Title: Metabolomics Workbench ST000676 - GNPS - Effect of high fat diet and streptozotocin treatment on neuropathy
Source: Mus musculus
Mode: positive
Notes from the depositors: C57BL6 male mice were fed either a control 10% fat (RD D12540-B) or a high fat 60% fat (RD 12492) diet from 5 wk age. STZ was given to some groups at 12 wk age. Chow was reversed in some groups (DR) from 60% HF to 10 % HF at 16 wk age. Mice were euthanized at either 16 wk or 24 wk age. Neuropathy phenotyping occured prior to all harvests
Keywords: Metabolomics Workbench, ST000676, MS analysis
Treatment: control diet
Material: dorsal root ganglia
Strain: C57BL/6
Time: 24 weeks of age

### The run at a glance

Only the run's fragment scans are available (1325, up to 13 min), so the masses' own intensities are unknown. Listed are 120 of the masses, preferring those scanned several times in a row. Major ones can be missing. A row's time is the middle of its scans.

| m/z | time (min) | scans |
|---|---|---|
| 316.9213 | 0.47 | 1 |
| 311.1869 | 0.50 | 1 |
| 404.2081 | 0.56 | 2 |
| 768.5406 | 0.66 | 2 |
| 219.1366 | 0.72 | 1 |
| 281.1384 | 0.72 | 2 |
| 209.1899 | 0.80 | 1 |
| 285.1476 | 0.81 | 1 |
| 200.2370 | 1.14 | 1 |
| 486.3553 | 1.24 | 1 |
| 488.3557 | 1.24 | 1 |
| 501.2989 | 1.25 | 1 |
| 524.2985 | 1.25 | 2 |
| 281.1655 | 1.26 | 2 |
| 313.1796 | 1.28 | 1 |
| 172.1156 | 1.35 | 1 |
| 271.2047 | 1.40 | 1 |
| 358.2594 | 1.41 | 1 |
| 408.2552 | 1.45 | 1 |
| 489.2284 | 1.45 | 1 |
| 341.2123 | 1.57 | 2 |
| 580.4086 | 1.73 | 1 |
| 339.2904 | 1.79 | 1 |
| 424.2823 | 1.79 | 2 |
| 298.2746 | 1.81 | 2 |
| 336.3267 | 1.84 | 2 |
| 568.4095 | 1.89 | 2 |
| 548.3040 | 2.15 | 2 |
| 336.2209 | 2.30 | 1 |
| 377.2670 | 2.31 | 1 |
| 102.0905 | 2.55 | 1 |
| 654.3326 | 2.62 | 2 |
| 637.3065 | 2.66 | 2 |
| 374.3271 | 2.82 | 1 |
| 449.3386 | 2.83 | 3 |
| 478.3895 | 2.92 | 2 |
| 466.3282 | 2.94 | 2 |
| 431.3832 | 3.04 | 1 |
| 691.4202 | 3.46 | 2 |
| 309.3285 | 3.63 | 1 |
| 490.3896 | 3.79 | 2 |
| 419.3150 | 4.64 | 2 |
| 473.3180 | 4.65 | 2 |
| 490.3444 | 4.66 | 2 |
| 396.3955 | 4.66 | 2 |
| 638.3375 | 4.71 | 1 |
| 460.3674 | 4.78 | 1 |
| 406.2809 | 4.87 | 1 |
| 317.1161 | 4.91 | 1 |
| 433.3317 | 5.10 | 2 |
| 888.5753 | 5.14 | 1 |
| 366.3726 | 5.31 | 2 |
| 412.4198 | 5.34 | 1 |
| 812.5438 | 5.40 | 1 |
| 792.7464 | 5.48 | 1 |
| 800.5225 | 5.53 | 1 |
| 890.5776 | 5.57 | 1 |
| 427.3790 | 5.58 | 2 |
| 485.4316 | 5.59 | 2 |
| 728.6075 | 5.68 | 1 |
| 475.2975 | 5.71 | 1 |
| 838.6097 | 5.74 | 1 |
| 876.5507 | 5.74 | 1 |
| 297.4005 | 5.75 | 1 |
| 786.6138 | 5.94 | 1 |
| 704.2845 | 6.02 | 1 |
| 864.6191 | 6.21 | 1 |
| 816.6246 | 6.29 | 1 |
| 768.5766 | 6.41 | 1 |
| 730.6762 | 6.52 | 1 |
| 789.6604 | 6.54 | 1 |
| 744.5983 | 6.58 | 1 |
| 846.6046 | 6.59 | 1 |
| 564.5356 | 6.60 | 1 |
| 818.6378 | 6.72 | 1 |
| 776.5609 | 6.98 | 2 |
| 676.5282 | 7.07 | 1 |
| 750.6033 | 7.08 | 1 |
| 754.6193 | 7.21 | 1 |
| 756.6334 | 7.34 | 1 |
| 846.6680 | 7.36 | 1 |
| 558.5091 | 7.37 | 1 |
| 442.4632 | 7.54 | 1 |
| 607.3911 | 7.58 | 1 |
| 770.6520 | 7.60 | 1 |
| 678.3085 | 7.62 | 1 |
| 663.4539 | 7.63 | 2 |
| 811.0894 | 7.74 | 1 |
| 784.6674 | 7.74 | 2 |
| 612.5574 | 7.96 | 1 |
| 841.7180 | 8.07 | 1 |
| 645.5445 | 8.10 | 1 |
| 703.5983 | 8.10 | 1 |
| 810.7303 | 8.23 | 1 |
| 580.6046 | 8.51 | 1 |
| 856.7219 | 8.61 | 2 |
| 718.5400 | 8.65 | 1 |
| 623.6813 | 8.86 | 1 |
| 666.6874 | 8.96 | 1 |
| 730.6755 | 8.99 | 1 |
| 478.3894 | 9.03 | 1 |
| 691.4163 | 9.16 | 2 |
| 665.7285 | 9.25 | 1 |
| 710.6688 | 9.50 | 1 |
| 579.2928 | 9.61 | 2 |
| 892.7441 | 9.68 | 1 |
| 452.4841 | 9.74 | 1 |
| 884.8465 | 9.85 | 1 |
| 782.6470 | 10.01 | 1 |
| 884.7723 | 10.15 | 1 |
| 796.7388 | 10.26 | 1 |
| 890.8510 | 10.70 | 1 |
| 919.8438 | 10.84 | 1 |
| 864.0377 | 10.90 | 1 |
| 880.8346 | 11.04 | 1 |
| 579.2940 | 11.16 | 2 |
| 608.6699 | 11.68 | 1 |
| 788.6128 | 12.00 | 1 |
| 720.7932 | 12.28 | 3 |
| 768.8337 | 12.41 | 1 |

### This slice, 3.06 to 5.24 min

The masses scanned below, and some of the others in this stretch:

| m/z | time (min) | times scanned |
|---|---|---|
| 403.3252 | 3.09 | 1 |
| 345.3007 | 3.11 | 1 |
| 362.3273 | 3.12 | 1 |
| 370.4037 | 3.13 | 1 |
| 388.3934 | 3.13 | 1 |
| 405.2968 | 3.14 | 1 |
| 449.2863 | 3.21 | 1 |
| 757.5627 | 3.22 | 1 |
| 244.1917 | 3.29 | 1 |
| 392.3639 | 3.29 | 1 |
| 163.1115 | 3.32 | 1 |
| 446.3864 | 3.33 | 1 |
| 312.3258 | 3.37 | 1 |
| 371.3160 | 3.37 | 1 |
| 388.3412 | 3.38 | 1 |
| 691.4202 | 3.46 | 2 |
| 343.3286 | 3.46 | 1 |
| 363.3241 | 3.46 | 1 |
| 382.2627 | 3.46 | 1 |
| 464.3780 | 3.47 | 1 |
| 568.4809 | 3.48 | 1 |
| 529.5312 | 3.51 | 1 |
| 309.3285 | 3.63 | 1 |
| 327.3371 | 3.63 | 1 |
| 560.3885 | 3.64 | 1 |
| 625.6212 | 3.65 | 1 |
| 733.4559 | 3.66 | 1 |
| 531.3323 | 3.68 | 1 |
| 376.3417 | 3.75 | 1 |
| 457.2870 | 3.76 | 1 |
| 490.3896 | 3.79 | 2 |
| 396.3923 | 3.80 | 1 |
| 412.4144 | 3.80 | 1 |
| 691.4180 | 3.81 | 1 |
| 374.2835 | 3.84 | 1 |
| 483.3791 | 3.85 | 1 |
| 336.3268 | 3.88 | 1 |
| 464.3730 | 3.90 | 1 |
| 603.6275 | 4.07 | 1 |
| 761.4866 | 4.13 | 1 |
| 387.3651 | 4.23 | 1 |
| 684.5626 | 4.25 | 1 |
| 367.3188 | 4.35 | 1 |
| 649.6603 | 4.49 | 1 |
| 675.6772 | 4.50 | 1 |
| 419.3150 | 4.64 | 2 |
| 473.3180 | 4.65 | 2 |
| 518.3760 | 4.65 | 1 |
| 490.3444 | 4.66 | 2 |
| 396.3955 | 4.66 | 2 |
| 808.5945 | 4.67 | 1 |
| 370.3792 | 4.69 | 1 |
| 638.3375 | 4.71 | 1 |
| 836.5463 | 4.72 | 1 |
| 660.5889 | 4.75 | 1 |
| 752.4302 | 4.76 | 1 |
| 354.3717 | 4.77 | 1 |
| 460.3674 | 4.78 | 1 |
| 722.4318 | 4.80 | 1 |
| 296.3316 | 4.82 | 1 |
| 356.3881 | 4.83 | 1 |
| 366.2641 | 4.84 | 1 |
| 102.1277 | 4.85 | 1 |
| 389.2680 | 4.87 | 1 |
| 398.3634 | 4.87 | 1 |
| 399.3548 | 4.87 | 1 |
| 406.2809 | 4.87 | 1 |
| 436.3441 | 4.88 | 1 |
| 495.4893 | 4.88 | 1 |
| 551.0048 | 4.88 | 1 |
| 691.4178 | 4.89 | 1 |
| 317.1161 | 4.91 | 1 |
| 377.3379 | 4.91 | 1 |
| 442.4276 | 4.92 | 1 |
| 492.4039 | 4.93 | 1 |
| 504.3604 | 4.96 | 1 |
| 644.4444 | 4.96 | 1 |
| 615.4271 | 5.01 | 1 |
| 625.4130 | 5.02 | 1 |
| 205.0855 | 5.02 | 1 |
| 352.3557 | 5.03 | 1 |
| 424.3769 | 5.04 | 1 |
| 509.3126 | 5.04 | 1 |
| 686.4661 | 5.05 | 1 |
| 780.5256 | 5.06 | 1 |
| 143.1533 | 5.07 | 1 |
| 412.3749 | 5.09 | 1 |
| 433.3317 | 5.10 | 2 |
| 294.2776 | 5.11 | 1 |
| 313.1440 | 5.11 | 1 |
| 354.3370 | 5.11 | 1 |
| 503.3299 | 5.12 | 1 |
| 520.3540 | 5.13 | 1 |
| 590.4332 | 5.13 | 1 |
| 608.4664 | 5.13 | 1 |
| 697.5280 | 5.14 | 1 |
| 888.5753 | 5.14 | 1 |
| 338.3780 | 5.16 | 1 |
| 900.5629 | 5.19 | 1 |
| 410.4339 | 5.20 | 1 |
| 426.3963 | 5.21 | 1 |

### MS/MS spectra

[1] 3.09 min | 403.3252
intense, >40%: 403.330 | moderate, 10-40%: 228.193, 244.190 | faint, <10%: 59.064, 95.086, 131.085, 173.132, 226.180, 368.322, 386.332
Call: Fragments with one fitting formula: 95.086 C7H11+.

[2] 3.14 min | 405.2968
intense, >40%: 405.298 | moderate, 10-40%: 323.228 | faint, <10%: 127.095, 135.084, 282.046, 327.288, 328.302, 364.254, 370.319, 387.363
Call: Ion formula probably C23H42NaO4+. Another ion of the same compound would help confirm this.

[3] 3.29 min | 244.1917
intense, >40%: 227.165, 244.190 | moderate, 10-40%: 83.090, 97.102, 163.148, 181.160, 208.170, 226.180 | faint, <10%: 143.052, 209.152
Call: Ion formula C13H26NO3+; adduct and structure open.
Structure candidates for C13H25NO3 [M+H]+, most likely first: 13-amino-13-oxotridecanoic acid, NC(=O)CCCCCCCCCCCC(=O)O (in silico) 11%; other 89%
Peak formulas, by exact mass: 97.102 = C7H13+; 163.148 = C12H19+; 181.160 = C12H21O+ (loss of CH5NO2); 208.170 = C13H22NO+ (loss of 2 H2O); 209.152 = C13H21O2+ (loss of H2O + NH3); 226.180 = C13H24NO2+ (loss of H2O); 227.165 = C13H23O3+ (loss of NH3); 244.190 = C13H26NO3+ (precursor)

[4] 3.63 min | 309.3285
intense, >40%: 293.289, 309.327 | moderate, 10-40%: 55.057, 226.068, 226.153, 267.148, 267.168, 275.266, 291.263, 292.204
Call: Unassigned.

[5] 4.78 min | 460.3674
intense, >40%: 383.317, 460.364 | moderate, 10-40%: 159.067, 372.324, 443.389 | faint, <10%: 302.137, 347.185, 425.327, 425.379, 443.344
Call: Ion formula C25H50NO6+; adduct and structure open. Likely class: Glycerolipids.
Peak formulas, by exact mass: 383.317 = C23H43O4+ (loss of C2H7NO2); 425.327 = C25H45O5+ (loss of H2O + NH3); 460.364 = C25H50NO6+ (precursor)

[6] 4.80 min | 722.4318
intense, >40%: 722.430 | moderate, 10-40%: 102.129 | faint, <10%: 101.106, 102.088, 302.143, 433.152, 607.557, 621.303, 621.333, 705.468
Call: Fragments with one fitting formula: 102.129 C6H16N+. Candidate ion formulas, none certain: C35H64NO14+, score 0.08.

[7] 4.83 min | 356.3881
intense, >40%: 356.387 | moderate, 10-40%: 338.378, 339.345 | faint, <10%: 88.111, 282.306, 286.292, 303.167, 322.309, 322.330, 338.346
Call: Ion formula probably C23H50NO+. This scan alone may not settle the call.

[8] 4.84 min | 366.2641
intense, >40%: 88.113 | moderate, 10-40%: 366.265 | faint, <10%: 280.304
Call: Ion formula probably C21H36NO4+.
Peak formulas, by exact mass: 88.113 = C5H14N+; 366.265 = C21H36NO4+ (precursor)

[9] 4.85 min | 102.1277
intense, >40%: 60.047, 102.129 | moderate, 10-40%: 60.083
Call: Ion formula probably C6H16N+.

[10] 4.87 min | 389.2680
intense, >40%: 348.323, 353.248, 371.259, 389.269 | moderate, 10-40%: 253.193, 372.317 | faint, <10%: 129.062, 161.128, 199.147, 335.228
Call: Ion formula probably C24H37O4+. Likely class: Steroids and steroid derivatives.
Structure candidates for C24H36O4 [M+H]+, most likely first: 3,12-Diketocholanic acid, CC(CCC(=O)O)C1CCC2C3CCC4CC(=O)CCC4(C)C3CC(=O)C12C 11%; 3,7-Diketocholanic acid, CC(CCC(=O)O)C1CCC2C3C(=O)CC4CC(=O)CCC4(C)C3CCC12C 3%; other 86%
Peak formulas, by exact mass: 199.147 = C15H19+; 253.193 = C19H25+; 353.248 = C24H33O2+ (loss of 2 H2O); 371.259 = C24H35O3+ (loss of H2O); 389.269 = C24H37O4+ (precursor)

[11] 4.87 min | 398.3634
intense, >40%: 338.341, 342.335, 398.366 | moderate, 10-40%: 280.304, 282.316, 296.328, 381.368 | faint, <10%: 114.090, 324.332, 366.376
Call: C24H48NO3+; most likely C24H47NO3 as [M+H]+. No structure assigned.
Peak formulas, by exact mass: 114.090 = C6H12NO+; 282.316 = C19H40N+; 296.328 = C20H42N+; 338.341 = C22H44NO+ (loss of C2H4O2); 342.335 = C21H44NO2+ (loss of C3H4O); 398.366 = C24H48NO3+ (precursor)

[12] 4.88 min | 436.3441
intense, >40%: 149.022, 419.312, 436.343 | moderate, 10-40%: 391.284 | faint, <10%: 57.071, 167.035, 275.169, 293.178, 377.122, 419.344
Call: [M+NH4]+ of C26H42O4; probably Diisononyl phthalate, CC(C)CCCCCCOC(=O)c1ccccc1C(=O)OCCCCCCC(C)C or a near isomer. Likely class: Benzene and substituted derivatives.
Peak formulas, by exact mass: 57.071 = C4H9+; 149.022 = C8H5O3+; 167.035 = C8H7O4+; 391.284 = C24H39O4+ (loss of C2H7N); 419.312 = C26H43O4+ (loss of NH3); 436.343 = C26H46NO4+ (precursor)

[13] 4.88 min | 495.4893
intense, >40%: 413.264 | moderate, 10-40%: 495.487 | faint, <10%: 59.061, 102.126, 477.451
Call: Ion formula probably C31H63N2O2+. Another ion of the same compound would help confirm this.

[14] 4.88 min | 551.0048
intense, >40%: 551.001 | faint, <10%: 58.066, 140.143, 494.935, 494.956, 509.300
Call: Fragments with one fitting formula: 140.143 C9H18N+, 58.066 C3H8N+.

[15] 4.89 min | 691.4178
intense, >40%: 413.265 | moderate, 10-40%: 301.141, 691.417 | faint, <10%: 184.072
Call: Ion formula probably C40H60NaO8+. This scan alone may not settle the call.

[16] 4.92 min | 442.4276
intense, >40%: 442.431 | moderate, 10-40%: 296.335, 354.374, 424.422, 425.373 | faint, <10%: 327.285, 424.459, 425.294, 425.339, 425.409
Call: Ion formula probably C27H56NO3+.

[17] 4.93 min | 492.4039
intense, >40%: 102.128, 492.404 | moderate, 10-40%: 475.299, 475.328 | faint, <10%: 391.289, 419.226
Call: Ion formula probably C30H54NO4+. This scan alone may not settle the call.

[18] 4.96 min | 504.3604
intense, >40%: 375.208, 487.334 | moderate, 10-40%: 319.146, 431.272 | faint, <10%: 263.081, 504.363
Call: Ion formula C30H51NO3P+; adduct and structure open. Another ion of the same compound would help confirm this.
Peak formulas, by exact mass: 263.081 = C14H16O3P+; 319.146 = C18H24O3P+; 375.208 = C22H32O3P+; 431.272 = C26H40O3P+ (loss of C4H11N); 487.334 = C30H48O3P+ (loss of NH3); 504.363 = C30H51NO3P+ (precursor)

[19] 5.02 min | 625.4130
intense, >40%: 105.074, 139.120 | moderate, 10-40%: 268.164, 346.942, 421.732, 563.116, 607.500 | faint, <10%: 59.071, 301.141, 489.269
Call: Ion formula probably C37H58N2O4P+. Another ion of the same compound would help confirm this.

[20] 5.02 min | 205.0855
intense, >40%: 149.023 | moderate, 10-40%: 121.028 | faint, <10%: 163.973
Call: [M+H-H2O]+ of C12H14O4; probably Monobutyl phthalate, CCCCOC(=O)c1ccccc1C(=O)O or a near isomer. Likely class: Benzene and substituted derivatives.
Structure candidates for C12H14O4 [M+H-H2O]+, most likely first: Monobutyl phthalate, CCCCOC(=O)c1ccccc1C(=O)O 40%; other 60%
Peak formulas, by exact mass: 121.028 = C7H5O2+ (loss of C5H8O); 149.023 = C8H5O3+ (loss of C4H8)

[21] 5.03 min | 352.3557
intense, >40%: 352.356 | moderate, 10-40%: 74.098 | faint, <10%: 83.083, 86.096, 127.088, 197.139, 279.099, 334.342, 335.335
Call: Ion formula probably C23H46NO+. This scan alone may not settle the call.

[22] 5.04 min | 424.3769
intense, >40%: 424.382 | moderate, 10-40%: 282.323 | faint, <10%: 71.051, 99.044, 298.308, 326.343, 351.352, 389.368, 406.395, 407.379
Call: Ion formula probably C26H50NO3+. This scan alone may not settle the call.

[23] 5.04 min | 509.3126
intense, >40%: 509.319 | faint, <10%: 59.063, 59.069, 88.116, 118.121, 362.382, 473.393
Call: Ion formula probably C30H47NaO3P+. Another ion of the same compound would help confirm this.

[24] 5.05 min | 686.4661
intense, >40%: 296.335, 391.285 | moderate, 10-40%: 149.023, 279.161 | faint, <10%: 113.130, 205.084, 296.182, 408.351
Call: Ion formula probably C40H64NO8+. Another ion of the same compound would help confirm this.
Peak formulas, by exact mass: 149.023 = C8H5O3+; 205.084 = C12H13O3+; 391.285 = C24H39O4+

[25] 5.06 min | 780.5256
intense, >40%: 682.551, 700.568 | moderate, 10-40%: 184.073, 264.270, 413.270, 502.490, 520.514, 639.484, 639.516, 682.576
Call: C40H78NO11S+; most likely C40H77NO11S as [M+H]+. No structure assigned. This scan alone may not settle the call.
Peak formulas, by exact mass: 264.270 = C18H34N+; 639.516 = C38H71O7+; 682.551 = C36H76NO10+ (loss of C4H2OS); 700.568 = C40H78NO8+ (loss of SO3)

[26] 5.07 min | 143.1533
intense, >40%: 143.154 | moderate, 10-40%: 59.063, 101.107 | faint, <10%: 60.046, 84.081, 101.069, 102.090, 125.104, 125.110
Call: C8H19N2+; most likely C8H18N2 as [M+H]+. No structure assigned. Likely class: Organonitrogen compounds.
Structure candidates for C8H18N2 [M+H]+, most likely first: N,N'-di(propan-2-yl)ethene-1,2-diamine, CC(C)NC=CNC(C)C 6%; N,N'-di(propan-2-yl)ethanimidamide, CC(=NC(C)C)NC(C)C 6%; other 88%
Peak formulas, by exact mass: 84.081 = C5H10N+ (loss of C3H9N); 101.107 = C5H13N2+ (loss of C3H6); 143.154 = C8H19N2+ (precursor)

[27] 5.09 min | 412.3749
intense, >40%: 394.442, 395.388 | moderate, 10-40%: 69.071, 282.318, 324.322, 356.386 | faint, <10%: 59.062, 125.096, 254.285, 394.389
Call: Fragments with one fitting formula: 69.071 C5H9+.

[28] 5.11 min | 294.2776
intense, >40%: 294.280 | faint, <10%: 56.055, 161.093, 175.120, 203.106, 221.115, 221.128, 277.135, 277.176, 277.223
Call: Not annotated.

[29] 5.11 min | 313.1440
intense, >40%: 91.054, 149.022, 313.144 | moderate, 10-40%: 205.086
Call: [M+H]+ of C19H20O4; probably Benzyl butyl phthalate, CCCCOC(=O)c1ccccc1C(=O)OCc1ccccc1 or a near isomer. Likely class: Benzene and substituted derivatives.
Peak formulas, by exact mass: 91.054 = C7H7+; 149.022 = C8H5O3+; 205.086 = C12H13O3+; 313.144 = C19H21O4+ (precursor)

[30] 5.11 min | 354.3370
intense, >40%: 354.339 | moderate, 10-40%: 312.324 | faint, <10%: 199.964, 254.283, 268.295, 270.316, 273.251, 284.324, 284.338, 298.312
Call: Ion formula probably C22H44NO2+. This scan alone may not settle the call.

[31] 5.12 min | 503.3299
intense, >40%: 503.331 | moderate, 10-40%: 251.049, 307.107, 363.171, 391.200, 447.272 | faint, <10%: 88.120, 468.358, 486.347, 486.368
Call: Ion formula probably C30H48O4P+. Another ion of the same compound would help confirm this.
Peak formulas, by exact mass: 307.107 = C16H20O4P+; 363.171 = C20H28O4P+; 391.200 = C22H32O4P+; 503.331 = C30H48O4P+ (precursor)

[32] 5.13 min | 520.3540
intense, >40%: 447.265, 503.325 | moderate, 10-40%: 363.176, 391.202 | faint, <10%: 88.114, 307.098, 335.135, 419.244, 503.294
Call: C30H51NO4P+; most likely C30H47O4P as [M+NH4]+. No structure assigned.
Structure candidates for C30H47O4P [M+NH4]+, most likely first: bis(2,4-ditert-butylphenyl) ethyl phosphate, CCOP(=O)(Oc1ccc(C(C)(C)C)cc1C(C)(C)C)Oc1ccc(C(C)(C)C)cc1C(C)(C)C 46%; bis(4-nonylphenyl) hydrogen phosphate, CCCCCCCCCc1ccc(OP(=O)(O)Oc2ccc(CCCCCCCCC)cc2)cc1 4%; other 50%
Peak formulas, by exact mass: 391.202 = C22H32O4P+; 447.265 = C26H40O4P+ (loss of C4H11N); 503.325 = C30H48O4P+ (loss of NH3)

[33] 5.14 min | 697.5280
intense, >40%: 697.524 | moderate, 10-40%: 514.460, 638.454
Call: Likely the lipid SM 32:1;O2 (C37H75N2O6P, [M+Na]+).
Peak formulas, by exact mass: 638.454 = C34H66NNaO6P+ (loss of C3H9N); 697.524 = C37H75N2NaO6P+ (precursor)

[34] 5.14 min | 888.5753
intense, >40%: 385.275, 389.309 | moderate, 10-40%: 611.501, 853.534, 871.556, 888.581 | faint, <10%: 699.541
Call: Ion formula C50H83NO10P+; adduct and structure open. Likely class: Glycerophospholipids.
Peak formulas, by exact mass: 385.275 = C25H37O3+; 853.534 = C50H78O9P+ (loss of H2O + NH3); 888.581 = C50H83NO10P+ (precursor)

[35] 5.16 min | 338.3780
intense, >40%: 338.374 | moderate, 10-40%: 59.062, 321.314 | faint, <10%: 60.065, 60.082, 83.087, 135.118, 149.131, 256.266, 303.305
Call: Fragments with one fitting formula: 135.118 C10H15+, 83.087 C6H11+, 60.082 C3H10N+.

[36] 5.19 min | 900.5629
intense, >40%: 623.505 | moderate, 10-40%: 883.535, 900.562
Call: C47H83NO13P+; most likely C47H79O13P as [M+NH4]+. No structure assigned. Likely class: Glycerophospholipids.
Peak formulas, by exact mass: 883.535 = C47H80O13P+ (loss of NH3); 900.562 = C47H83NO13P+ (precursor)

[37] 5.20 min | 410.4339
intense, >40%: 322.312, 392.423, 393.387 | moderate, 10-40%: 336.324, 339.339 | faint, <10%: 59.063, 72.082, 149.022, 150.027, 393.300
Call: Ion formula probably C27H56NO+. This scan alone may not settle the call.

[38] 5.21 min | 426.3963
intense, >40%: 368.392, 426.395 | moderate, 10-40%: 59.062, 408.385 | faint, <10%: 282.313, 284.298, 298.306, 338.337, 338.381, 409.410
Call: Ion formula C26H52NO3+; adduct and structure open. This scan alone may not settle the call.

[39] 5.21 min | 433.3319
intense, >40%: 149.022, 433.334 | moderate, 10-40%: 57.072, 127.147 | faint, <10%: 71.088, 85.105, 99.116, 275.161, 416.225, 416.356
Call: Ion formula C27H45O4+; adduct and structure open. This scan alone may not settle the call.

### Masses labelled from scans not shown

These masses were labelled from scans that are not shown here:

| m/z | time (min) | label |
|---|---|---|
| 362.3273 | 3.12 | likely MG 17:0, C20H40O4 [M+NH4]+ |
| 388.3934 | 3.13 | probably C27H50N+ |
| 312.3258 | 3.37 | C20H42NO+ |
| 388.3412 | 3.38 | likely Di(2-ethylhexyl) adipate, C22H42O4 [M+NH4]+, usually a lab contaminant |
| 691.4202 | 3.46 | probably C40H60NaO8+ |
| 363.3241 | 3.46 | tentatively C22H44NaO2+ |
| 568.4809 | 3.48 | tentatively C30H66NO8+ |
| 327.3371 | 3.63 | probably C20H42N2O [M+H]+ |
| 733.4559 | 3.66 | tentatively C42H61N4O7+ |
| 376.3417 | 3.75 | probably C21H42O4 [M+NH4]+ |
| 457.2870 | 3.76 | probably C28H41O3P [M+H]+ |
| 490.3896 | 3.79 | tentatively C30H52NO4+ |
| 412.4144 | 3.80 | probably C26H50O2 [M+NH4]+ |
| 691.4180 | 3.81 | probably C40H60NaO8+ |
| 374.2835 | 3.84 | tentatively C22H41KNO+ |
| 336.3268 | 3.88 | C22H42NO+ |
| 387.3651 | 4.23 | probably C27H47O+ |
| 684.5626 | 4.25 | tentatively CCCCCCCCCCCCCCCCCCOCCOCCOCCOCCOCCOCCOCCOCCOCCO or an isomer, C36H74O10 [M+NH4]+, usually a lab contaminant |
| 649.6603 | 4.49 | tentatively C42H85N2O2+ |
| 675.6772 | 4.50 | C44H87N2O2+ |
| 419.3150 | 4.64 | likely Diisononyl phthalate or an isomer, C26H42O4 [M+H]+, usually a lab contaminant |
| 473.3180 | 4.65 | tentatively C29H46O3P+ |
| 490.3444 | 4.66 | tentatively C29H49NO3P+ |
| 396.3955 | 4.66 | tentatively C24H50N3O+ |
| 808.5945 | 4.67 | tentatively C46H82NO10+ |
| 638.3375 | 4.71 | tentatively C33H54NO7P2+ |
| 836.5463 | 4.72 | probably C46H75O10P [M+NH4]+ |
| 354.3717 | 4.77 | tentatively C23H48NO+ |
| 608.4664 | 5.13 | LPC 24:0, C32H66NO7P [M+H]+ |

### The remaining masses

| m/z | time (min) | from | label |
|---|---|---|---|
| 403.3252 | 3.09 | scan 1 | unknown |
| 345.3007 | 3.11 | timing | probably [M+H]+ of the molecule that gives 362.3273 (likely MG 17:0) |
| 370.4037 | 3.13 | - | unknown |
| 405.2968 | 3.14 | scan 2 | tentatively C23H42NaO4+ |
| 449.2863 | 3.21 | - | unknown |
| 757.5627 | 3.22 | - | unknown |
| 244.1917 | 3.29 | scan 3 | C13H26NO3+ |
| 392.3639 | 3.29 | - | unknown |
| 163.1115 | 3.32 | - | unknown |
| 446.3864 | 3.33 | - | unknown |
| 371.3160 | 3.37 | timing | probably [M+H]+ of the molecule that gives 388.3412 (likely Di(2-ethylhexyl) adipate), usually a lab contaminant |
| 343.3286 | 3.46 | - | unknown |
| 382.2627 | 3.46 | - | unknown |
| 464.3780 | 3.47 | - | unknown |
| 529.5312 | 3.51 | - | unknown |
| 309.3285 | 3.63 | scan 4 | unknown |
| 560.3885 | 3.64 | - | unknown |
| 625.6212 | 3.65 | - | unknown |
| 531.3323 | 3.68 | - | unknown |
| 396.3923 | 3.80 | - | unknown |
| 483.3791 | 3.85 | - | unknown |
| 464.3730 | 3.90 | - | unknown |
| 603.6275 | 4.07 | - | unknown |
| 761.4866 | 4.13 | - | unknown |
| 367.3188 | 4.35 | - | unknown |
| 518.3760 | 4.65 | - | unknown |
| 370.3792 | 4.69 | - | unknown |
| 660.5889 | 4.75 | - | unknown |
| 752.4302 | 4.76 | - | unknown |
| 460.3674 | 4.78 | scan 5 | C25H50NO6+ |
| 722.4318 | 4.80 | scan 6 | unknown |
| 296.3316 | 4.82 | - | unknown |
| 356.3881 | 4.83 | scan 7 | tentatively C23H50NO+ |
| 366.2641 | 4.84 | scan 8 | tentatively C21H36NO4+ |
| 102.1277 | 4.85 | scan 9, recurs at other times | tentatively C6H16N+ (perhaps background, or a peak's tail) |
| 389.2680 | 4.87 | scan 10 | tentatively C24H37O4+ |
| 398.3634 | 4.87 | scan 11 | probably C24H47NO3 [M+H]+ |
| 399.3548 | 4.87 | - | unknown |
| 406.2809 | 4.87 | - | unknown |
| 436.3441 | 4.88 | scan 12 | likely Diisononyl phthalate or an isomer, C26H42O4 [M+NH4]+, usually a lab contaminant |
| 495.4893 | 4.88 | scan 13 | tentatively C31H63N2O2+ |
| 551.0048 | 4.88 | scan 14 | unknown |
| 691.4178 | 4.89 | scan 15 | tentatively C40H60NaO8+ |
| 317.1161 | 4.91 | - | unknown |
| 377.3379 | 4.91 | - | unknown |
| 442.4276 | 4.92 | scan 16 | tentatively C27H56NO3+ |
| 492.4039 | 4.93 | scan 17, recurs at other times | tentatively C30H54NO4+ (perhaps background, or a peak's tail) |
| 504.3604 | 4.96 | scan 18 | probably C30H51NO3P+ |
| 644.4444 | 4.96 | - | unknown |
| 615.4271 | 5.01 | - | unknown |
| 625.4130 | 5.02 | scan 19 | tentatively C37H58N2O4P+ |
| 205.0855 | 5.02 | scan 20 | likely Monobutyl phthalate or an isomer, C12H14O4 [M+H-H2O]+, usually a lab contaminant |
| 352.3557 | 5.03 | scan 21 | tentatively C23H46NO+ |
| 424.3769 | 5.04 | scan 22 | tentatively C26H50NO3+ |
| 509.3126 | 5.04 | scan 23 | tentatively C30H47NaO3P+ |
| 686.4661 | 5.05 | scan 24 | tentatively C40H64NO8+ |
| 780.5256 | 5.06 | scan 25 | probably C40H77NO11S [M+H]+ |
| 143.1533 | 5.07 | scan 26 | probably C8H18N2 [M+H]+ |
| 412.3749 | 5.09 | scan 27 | unknown |
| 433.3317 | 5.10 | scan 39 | probably C27H45O4+ |
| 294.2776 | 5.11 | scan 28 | unknown |
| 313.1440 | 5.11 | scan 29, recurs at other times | likely Benzyl butyl phthalate or an isomer, C19H20O4 [M+H]+, usually a lab contaminant (perhaps background, or a peak's tail) |
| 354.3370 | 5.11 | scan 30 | tentatively C22H44NO2+ |
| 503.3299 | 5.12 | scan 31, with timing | probably [M+H]+ of the molecule that gives 520.3540 (C30H47O4P) |
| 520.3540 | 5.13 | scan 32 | probably C30H47O4P [M+NH4]+ |
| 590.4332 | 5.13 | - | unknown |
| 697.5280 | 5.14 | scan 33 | likely SM 32:1;O2, C37H75N2O6P [M+Na]+ |
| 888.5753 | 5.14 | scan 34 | C50H83NO10P+ |
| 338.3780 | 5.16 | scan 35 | unknown |
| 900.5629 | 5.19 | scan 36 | probably C47H79O13P [M+NH4]+ |
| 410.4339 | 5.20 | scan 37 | tentatively C27H56NO+ |
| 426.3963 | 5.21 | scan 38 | probably C26H52NO3+ |

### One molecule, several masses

- At 3.12 min, 2 masses probably come from one molecule, likely MG 17:0 (C20H40O4): 362.3273 [M+NH4]+ and 345.3007 [M+H]+.
- At 3.38 min, 2 masses probably come from one molecule, likely Di(2-ethylhexyl) adipate (C22H42O4), usually a lab contaminant: 388.3412 [M+NH4]+ and 371.3160 [M+H]+.
- At 5.13 min, 2 masses probably come from one molecule, C30H47O4P: 520.3540 [M+NH4]+ and 503.3299 [M+H]+.